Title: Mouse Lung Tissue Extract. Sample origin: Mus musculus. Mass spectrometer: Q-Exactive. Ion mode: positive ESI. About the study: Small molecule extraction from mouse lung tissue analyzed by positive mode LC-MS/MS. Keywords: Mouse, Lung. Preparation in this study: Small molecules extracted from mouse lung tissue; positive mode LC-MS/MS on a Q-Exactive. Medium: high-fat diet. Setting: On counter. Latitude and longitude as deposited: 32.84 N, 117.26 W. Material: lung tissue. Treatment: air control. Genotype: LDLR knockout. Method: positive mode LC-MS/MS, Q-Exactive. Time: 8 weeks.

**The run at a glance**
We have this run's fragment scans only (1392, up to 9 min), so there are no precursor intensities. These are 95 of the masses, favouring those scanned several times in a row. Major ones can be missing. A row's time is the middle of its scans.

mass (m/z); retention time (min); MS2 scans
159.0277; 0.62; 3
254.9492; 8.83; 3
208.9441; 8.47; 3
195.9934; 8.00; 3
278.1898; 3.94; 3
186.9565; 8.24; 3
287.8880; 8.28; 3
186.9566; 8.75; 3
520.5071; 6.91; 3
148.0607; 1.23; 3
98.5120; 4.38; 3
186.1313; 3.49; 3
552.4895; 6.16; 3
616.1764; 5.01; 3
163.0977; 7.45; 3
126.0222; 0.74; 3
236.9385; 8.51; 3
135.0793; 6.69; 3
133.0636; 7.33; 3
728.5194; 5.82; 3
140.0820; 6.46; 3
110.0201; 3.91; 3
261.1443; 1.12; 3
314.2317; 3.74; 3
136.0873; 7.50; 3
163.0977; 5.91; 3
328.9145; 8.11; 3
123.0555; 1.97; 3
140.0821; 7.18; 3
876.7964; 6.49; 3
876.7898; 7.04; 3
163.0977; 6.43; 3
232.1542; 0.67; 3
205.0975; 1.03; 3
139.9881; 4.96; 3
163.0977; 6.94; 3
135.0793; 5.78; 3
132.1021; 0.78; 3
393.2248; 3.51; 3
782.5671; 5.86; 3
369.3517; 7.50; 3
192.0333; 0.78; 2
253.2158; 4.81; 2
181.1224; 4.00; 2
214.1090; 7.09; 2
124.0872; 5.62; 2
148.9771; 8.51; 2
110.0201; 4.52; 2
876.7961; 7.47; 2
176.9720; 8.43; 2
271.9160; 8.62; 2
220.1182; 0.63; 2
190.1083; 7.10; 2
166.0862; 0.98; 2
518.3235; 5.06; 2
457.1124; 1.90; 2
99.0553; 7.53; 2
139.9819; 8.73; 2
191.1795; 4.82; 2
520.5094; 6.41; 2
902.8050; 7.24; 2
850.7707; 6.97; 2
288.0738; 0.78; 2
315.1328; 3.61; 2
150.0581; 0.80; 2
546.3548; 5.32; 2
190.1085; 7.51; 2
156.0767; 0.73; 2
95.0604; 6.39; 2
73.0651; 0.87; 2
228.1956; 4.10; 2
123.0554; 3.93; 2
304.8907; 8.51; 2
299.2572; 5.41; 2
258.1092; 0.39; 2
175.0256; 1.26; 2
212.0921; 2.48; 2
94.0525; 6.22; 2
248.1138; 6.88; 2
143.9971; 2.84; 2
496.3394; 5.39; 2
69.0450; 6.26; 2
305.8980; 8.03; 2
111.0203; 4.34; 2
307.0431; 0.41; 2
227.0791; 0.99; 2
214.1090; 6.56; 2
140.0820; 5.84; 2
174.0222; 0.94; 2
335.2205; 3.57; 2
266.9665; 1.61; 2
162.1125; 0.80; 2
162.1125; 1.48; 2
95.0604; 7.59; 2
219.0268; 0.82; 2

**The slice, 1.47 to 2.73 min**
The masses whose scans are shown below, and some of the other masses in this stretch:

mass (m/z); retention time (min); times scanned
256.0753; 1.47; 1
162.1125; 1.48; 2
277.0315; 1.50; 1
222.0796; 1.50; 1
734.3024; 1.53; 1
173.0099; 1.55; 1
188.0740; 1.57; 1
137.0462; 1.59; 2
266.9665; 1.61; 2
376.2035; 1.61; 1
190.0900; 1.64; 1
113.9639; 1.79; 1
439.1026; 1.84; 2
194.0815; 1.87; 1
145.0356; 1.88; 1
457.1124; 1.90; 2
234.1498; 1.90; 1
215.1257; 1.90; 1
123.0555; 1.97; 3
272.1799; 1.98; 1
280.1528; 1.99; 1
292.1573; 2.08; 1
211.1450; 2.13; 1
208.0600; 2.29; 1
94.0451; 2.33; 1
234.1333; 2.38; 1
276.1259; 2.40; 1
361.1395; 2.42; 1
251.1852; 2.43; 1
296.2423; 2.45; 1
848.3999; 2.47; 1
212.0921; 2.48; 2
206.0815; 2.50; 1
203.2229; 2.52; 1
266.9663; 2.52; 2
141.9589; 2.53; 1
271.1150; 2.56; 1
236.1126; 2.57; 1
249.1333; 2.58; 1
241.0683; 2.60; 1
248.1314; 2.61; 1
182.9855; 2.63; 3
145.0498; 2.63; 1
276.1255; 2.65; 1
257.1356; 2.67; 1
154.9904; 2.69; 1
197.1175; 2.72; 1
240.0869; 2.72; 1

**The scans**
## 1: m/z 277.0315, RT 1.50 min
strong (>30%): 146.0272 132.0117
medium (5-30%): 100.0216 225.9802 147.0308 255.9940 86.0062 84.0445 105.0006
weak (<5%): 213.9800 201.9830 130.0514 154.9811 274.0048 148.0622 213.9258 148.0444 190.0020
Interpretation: Ion C9H13N2O4S2+, likely [M+H]+ of C9H12N2O4S2; structure open. Confidence 0.71. Class: Carboxylic acids and derivatives. This scan alone may not settle the call.

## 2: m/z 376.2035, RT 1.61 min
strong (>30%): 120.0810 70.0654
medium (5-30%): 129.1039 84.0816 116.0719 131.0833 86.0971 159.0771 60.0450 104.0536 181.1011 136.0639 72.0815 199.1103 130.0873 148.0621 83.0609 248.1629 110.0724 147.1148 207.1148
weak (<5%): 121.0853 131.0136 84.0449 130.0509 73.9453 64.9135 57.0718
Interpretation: By mass alone: 120.0810 C8H10N+, 86.0971 C5H12N+, 84.0816 C5H10N+, 70.0654 C4H8N+, 60.0450 C2H6NO+. No confident formula. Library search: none.

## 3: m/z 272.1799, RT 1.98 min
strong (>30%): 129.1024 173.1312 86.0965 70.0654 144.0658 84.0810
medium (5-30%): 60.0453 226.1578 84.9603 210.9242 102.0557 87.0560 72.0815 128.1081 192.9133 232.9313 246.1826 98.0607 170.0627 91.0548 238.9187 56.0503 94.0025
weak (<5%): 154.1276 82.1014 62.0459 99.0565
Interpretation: By mass alone: 87.0560 C3H7N2O+, 86.0965 C5H12N+, 84.0810 C5H10N+, 70.0654 C4H8N+, 60.0453 C2H6NO+. No confident formula. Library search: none.

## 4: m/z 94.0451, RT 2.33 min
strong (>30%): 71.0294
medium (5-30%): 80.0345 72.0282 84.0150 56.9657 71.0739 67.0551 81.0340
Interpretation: No confident formula. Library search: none.

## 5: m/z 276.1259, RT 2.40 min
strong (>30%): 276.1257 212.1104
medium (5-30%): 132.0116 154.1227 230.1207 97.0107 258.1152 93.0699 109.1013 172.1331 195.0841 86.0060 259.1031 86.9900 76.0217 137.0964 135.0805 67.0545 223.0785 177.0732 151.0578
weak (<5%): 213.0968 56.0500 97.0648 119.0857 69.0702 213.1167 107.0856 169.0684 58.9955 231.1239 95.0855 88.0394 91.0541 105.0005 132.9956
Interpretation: Losses from the precursor: H2O to 258.1152, CH2O2 to 230.1207, CH2O2 + H2O to 212.1104. [M+H]+ of C12H21NO4S; best candidate, uncertain: 2-(7-carboxyheptyl)-1,3-thiazolidine-4-carboxylic acid, O=C(O)CCCCCCCC1NC(C(=O)O)CS1. Confidence 0.68. Class: Carboxylic acids and derivatives.
Structure candidates for C12H21NO4S [M+H]+, most likely first: 2-(7-carboxyheptyl)-1,3-thiazolidine-4-carboxylic acid, O=C(O)CCCCCCCC1NC(C(=O)O)CS1 (0.68); none of these (0.32)

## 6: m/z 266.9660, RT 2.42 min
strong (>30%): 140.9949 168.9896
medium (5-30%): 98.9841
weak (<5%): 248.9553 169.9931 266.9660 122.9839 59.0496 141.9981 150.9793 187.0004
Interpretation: Losses from the precursor: H3PO4 to 168.9896. Likely 2,3-Bisphosphoglyceric acid, O=C(O)C(COP(=O)(O)O)OP(=O)(O)O (C3H8O10P2, [M+H]+). Confidence 0.77. Class: Organic phosphonic acids and derivatives.
Structure candidates for C3H8O10P2 [M+H]+, most likely first: 2,3-Bisphosphoglyceric acid, O=C(O)C(COP(=O)(O)O)OP(=O)(O)O (0.77); 1,3-Bisphosphoglyceric acid, O=C(OP(=O)(O)O)C(O)COP(=O)(O)O (0.09); (1,2-dihydroxy-3-oxo-3-phosphonooxypropyl)phosphonic acid, O=C(OP(=O)(O)O)C(O)C(O)P(=O)(O)O (0.03); none of these (0.11)

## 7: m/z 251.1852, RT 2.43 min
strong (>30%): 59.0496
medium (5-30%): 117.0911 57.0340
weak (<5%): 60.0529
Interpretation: [M+H]+ of C12H26O5; best candidate, uncertain: Tetrapropylene glycol, CC(O)COC(C)COC(C)COC(C)CO. Confidence 0.53. Class: Organooxygen compounds.
Structure candidates for C12H26O5 [M+H]+, most likely first: Tetrapropylene glycol, CC(O)COC(C)COC(C)COC(C)CO (0.53); CC(O)COCC(C)OC(C)COCC(C)O (0.07); 1-[2-[2-(2-hydroxypropoxy)propoxy]propoxy]propan-2-ol, CC(O)COCC(C)OCC(C)OCC(C)O (0.06); 3-[3-[3-(3-hydroxypropoxy)propoxy]propoxy]propan-1-ol, OCCCOCCCOCCCOCCCO (0.04); none of these (0.30)

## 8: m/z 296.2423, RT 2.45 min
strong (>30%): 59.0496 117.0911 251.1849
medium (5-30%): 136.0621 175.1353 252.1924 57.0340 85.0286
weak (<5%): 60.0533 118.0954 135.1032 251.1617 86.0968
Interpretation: Losses from the precursor: C2H7N to 251.1849. Ion formula probably C14H34NO5+. Confidence 0.71.
Structure candidates for C14H30O5 [M+NH4]+, most likely first: CCOCC(C)OCC(C)OCC(C)OCC(C)O (0.27); 2-[2-[2-(2-ethoxypropoxy)propoxy]propoxy]propan-1-ol, CCOC(C)COC(C)COC(C)COC(C)CO (0.08); CCOCCCOCCCOCCCOCCCO (in silico) (0.03); none of these (0.62)

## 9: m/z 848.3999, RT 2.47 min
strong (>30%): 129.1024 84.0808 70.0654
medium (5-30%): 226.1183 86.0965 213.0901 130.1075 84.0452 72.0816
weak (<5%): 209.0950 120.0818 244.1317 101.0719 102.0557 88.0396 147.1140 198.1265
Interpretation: Ion formula probably C34H58N9O16+. Confidence 0.59.
Structure candidates for C34H57N9O16 [M+H]+, most likely first: Beefy meaty peptide, CC(C)CC(NC(=O)C(CO)NC(=O)C(CCC(=O)O)NC(=O)C(CCC(=O)O)NC(=O)C(CC(=O)O)NC(=O)CNC(=O)C(N)CCCCN)C(=O)NC(C)C(=O)O (0.40); none of these (0.60)

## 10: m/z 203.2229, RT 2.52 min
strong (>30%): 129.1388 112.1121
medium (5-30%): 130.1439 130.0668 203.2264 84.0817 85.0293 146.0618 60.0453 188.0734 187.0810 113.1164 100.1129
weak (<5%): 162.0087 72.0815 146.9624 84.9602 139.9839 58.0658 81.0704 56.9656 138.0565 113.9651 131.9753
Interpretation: Likely Spermine, NCCCNCCCCNCCCN (C10H26N4, [M+H]+). Confidence 0.90. Class: Organonitrogen compounds.
Structure candidates for C10H26N4 [M+H]+, most likely first: Spermine, NCCCNCCCCNCCCN (0.90); none of these (0.10)

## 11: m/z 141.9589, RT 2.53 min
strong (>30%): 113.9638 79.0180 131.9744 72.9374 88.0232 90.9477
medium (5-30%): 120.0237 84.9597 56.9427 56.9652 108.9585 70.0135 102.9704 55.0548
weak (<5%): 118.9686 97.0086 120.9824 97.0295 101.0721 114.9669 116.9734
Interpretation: Reads as inorganic or metal-containing ion. Confidence 0.80.

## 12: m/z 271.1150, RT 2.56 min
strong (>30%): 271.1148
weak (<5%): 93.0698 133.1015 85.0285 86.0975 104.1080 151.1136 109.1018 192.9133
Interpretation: By mass alone: 133.1015 C10H13+, 109.1018 C8H13+, 93.0698 C7H9+, 85.0285 C4H5O2+. No confident formula. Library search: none.

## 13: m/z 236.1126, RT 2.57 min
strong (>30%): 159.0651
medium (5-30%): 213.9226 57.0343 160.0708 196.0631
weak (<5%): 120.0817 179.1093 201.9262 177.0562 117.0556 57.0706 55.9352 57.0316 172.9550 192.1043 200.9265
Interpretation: Likely triacetin, CC(=O)OCC(COC(C)=O)OC(C)=O (C9H14O6, [M+NH4]+). Confidence 0.73.
Structure candidates for C9H14O6 [M+NH4]+, most likely first: triacetin, CC(=O)OCC(COC(C)=O)OC(C)=O (0.73); 1,1-diacetyloxypropan-2-yl acetate, CC(=O)OC(C)C(OC(C)=O)OC(C)=O (0.09); 2,2-diacetyloxypropyl acetate, CC(=O)OCC(C)(OC(C)=O)OC(C)=O (0.04); none of these (0.14)

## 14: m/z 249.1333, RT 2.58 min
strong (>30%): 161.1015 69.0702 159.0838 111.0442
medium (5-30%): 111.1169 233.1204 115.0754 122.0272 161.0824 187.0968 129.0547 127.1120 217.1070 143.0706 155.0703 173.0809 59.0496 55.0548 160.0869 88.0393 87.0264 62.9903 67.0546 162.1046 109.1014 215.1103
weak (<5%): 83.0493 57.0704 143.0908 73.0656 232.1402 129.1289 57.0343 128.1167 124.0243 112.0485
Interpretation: Losses from the precursor: CH4O to 217.1070, C6H12O6 to 69.0702. Ion C11H21O6+, likely [M+H]+ of C11H20O6; structure open. Confidence 0.96.
Structure candidates for C11H20O6 [M+H]+, most likely first: O=C(O)CCCCCC(=O)OCCOCCO (in silico) (0.06); 6-O-[2-(2-hydroxyethoxy)ethyl] 1-O-methyl hexanedioate, COC(=O)CCCCC(=O)OCCOCCO (in silico) (0.04); COCCOC(=O)CCCCC(=O)OCCO (in silico) (0.03); none of these (0.87)

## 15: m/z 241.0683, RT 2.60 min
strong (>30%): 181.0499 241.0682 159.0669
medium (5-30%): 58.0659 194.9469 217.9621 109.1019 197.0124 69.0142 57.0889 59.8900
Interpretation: Appears at about the same time as scan 13, and the two masses fit one molecule, C9H14O6, as [M+NH4]+ there and [M+Na]+ here. Likely triacetin, CC(=O)OCC(COC(C)=O)OC(C)=O (C9H14O6, [M+Na]+). Confidence 0.84. Class: Glycerolipids. This scan alone may not settle the call.
Structure candidates for C9H14O6 [M+Na]+, most likely first: triacetin, CC(=O)OCC(COC(C)=O)OC(C)=O (0.84); none of these (0.16)

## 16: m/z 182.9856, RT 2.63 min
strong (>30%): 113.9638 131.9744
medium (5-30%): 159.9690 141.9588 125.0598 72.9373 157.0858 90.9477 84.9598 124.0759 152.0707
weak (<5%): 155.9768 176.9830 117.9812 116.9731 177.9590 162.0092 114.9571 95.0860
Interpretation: Reads as inorganic or metal-containing ion. Confidence 0.80.

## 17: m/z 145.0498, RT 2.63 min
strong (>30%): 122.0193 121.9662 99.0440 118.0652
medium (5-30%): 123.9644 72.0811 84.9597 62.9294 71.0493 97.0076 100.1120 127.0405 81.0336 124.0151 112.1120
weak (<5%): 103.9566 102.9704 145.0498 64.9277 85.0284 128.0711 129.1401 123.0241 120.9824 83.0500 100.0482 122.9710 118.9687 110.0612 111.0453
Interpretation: Losses from the precursor: CH2O2 to 99.0440. Ion formula C6H9O4+; adduct and structure open. Some main peaks are unassigned, so the spectrum may be mixed.

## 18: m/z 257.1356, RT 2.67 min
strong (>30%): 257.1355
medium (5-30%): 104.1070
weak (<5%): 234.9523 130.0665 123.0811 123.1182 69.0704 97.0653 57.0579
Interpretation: Ion formula probably C11H22NaO5+. Another ion of the same compound would help confirm this.

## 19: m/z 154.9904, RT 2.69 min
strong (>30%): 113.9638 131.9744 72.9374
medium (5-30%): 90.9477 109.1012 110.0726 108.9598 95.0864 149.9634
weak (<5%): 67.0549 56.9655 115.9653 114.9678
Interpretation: Reads as inorganic or metal-containing ion. Confidence 0.80.

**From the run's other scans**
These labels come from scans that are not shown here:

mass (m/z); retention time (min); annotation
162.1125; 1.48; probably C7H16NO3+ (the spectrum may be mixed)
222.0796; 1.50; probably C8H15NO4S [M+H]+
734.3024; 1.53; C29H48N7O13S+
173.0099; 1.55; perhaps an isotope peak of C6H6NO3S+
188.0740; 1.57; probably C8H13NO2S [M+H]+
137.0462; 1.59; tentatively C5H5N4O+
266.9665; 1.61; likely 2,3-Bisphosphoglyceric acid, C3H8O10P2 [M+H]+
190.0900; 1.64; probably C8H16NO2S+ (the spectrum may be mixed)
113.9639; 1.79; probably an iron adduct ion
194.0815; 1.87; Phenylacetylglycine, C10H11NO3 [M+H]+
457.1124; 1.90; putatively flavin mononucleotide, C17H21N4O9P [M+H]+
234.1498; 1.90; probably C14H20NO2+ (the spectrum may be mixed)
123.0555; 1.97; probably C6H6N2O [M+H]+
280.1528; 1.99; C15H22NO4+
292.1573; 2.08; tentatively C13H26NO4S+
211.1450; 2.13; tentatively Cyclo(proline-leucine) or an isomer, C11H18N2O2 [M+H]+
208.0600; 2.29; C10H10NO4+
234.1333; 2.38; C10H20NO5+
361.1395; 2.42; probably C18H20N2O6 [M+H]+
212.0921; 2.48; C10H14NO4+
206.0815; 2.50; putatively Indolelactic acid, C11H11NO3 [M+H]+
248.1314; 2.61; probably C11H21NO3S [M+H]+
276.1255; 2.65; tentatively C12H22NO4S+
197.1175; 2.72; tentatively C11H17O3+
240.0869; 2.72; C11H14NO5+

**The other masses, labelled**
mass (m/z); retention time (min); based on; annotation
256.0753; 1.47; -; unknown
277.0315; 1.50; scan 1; probably C9H12N2O4S2 [M+H]+
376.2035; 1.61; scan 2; unknown
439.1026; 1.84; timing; probably [M+H-H2O]+ of the molecule that gives 457.1124 (putatively flavin mononucleotide)
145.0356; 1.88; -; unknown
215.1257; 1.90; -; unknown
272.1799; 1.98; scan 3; unknown
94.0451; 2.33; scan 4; unknown
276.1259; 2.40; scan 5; tentatively 2-(7-carboxyheptyl)-1,3-thiazolidine-4-carboxylic acid, C12H21NO4S [M+H]+
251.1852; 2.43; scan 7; tentatively Tetrapropylene glycol, C12H26O5 [M+H]+, usually a lab contaminant
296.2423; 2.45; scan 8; tentatively C14H34NO5+
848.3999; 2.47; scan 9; tentatively C34H58N9O16+
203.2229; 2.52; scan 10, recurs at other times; likely Spermine, C10H26N4 [M+H]+ (perhaps background, or a peak's tail)
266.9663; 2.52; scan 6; likely 2,3-Bisphosphoglyceric acid, C3H8O10P2 [M+H]+
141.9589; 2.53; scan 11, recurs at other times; probably an inorganic or metal-containing ion (perhaps background, or a peak's tail)
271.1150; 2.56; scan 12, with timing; probably [M+Na]+ of the molecule that gives 249.1333 (C11H20O6)
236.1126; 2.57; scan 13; likely triacetin, C9H14O6 [M+NH4]+
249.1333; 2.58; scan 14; probably C11H20O6 [M+H]+
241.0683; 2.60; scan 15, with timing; probably [M+Na]+ of the molecule that gives 236.1126 (likely triacetin)
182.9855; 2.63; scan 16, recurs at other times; probably an inorganic or metal-containing ion (perhaps background, or a peak's tail)
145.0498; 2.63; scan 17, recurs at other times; probably C6H9O4+ (the spectrum may be mixed) (perhaps background, or a peak's tail)
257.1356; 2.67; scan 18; tentatively C11H22NaO5+
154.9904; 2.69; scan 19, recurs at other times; probably an inorganic or metal-containing ion (perhaps background, or a peak's tail)

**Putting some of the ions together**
- At 1.90 min, 2 masses probably come from one molecule, putatively flavin mononucleotide (C17H21N4O9P): 457.1124 [M+H]+ and 439.1026 [M+H-H2O]+.
- At 2.57 min, 2 masses probably come from one molecule, likely triacetin (C9H14O6): 236.1126 [M+NH4]+ and 241.0683 [M+Na]+.
- At 2.58 min, 2 masses probably come from one molecule, C11H20O6: 249.1333 [M+H]+ and 271.1150 [M+Na]+.